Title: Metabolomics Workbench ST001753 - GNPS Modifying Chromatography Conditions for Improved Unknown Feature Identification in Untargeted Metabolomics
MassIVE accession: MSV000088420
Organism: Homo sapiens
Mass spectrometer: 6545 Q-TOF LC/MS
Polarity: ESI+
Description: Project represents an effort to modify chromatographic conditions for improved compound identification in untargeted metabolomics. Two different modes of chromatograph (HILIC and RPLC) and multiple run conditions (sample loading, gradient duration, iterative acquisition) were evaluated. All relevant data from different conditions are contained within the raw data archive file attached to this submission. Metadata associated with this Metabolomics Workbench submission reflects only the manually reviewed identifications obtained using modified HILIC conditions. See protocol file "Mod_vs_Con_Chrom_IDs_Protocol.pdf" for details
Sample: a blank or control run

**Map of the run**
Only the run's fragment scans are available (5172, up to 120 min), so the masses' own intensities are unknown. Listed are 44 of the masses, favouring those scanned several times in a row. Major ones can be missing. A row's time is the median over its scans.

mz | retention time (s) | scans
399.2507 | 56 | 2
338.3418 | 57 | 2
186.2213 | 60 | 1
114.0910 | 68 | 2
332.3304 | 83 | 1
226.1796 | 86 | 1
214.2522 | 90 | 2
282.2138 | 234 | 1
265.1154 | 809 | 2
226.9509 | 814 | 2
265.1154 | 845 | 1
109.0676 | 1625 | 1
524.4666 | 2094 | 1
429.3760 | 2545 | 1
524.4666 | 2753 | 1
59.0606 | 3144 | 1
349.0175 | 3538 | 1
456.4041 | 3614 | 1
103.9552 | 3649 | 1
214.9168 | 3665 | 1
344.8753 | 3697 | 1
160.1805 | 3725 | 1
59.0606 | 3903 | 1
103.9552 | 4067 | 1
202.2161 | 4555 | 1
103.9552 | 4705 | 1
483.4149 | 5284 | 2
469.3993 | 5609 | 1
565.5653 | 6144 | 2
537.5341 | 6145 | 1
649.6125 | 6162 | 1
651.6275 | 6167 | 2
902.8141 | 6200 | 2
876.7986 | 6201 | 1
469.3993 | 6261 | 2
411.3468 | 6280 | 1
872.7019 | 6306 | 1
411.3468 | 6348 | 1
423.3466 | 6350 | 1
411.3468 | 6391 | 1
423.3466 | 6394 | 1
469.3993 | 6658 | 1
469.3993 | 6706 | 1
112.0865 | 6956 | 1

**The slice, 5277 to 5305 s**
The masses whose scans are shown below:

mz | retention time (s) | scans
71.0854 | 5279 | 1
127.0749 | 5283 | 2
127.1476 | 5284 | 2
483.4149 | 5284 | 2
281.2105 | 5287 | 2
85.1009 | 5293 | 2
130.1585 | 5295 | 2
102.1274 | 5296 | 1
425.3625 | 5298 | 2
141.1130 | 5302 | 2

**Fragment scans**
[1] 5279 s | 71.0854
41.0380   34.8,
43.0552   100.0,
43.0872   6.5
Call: Precursor loses C2H4 to 43.0552. The ion is C5H11+. (p = 1.00)

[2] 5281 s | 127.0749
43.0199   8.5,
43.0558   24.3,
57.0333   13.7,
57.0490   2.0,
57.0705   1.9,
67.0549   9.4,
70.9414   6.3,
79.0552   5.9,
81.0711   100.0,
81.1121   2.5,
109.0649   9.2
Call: Ion formula probably C7H11O2+. This spectrum alone may not be enough to confirm it.

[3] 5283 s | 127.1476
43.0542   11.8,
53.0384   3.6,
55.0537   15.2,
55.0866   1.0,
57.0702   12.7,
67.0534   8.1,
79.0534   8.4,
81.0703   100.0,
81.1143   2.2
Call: The ion is C9H19+. Some main peaks are unassigned, so the spectrum may be mixed.

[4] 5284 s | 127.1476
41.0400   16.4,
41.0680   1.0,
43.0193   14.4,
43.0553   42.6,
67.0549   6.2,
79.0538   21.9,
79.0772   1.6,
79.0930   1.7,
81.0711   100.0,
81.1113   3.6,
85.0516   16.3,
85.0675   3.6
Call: Ion formula probably C9H19+. This spectrum alone may not be enough to confirm it. Some main peaks are unassigned, so the spectrum may be mixed.

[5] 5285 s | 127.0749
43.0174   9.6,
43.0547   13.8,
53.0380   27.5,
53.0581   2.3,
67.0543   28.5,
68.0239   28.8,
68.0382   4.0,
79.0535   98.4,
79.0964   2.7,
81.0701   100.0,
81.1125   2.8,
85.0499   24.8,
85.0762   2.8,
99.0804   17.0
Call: Precursor loses CO to 99.0804, CH2O2 to 81.0701, C2H4O2 to 67.0543. Likely formula C7H10O2 ([M+H]+, ion C7H11O2+). (p = 0.86)

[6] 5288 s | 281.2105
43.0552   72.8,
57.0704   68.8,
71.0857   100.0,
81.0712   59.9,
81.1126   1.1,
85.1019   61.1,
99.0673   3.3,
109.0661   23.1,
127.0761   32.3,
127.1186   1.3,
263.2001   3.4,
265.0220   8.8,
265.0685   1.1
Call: The ion is C17H29O3+. (p = 0.99)

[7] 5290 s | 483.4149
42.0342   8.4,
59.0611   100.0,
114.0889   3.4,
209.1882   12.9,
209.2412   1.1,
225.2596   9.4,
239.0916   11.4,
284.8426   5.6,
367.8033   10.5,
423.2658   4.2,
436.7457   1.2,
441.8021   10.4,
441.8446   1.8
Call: Fragments with one fitting formula: 59.0611 C2H7N2+, 42.0342 C2H4N+.

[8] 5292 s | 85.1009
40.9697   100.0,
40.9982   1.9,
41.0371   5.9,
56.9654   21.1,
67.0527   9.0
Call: Ion formula probably C6H13+. Possibly formed in the source. Some main peaks are unassigned, so the spectrum may be mixed.

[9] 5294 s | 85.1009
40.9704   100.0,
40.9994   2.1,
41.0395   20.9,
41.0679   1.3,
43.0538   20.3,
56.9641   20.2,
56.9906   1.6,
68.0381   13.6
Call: Precursor loses C3H6 to 43.0538. The ion is C6H13+. Some main peaks are unassigned, so the spectrum may be mixed.

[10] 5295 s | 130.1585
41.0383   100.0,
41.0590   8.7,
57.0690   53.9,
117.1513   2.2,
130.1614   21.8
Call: The ion is C8H20N+. (p = 1.00) Likely class: Organonitrogen compounds.

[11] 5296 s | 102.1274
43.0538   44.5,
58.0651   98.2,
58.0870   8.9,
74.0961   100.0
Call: Likely formula C6H15N ([M+H]+, ion C6H16N+). (p = 0.97). Likely class: Organonitrogen compounds.
Possible structures for C6H15N [M+H]+ (probability): Triethylamine, CCN(CC)CC: 0.30; hexylamine, CCCCCCN: 0.15; methanidyl(pentan-2-yl)azanium, [CH2-][NH2+]C(C)CCC: 0.06; not listed: 0.49

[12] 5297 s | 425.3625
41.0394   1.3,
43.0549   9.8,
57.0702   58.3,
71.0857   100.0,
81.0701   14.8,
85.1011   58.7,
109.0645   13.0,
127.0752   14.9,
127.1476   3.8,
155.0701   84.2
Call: [M+H]+ of DINCH (C26H48O4); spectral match. CC(C)CCCCCCOC(=O)C1CCCCC1C(=O)OCCCCCCC(C)C

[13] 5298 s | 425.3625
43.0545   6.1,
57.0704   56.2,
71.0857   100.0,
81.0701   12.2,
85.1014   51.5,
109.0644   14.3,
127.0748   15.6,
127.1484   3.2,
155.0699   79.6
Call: C26H48O4, seen as [M+H]+. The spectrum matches DINCH, C(=O)(OCCCCCCC(C)C)C1CCCCC1C(=O)OCCCCCCC(C)C (MSI level 2).

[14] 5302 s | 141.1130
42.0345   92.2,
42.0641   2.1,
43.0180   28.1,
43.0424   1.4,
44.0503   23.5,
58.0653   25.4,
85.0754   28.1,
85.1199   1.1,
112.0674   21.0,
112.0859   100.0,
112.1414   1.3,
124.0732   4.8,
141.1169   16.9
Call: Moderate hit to Methenamine, C1N2CN3CN1CN(C2)C3; C6H12N4 as [M+H]+. The formula is firmer than the structure.

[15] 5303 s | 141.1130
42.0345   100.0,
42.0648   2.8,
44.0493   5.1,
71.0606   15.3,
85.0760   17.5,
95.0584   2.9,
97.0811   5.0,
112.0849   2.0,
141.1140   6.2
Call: Neutral formula C6H12N4 ([M+H]+); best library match Methenamine, SMILES C1N2CN3CN(C2)CN1C3. Belongs to Organoheterocyclic compounds > Triazinanes.

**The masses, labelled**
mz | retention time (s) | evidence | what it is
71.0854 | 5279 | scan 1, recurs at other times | C5H11+ (perhaps background, or a peak's tail)
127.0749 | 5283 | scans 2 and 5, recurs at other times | probably C7H10O2 [M+H]+ (perhaps background, or a peak's tail)
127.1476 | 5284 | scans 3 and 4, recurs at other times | probably C9H19+ (the spectrum may be mixed) (perhaps background, or a peak's tail)
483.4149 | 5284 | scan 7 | unassigned
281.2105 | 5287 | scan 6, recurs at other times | C17H29O3+ (perhaps background, or a peak's tail)
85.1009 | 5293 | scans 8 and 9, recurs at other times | tentatively C6H13+ (the spectrum may be mixed) (perhaps background, or a peak's tail)
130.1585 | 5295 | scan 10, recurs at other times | C8H20N+ (perhaps background, or a peak's tail)
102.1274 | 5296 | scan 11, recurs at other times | probably C6H15N [M+H]+ (perhaps background, or a peak's tail)
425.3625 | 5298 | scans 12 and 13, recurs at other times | putatively DINCH, C26H48O4 [M+H]+, usually a lab contaminant (perhaps background, or a peak's tail)
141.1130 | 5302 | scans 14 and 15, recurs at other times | putatively Methenamine, C6H12N4 [M+H]+, usually a lab contaminant (perhaps background, or a peak's tail)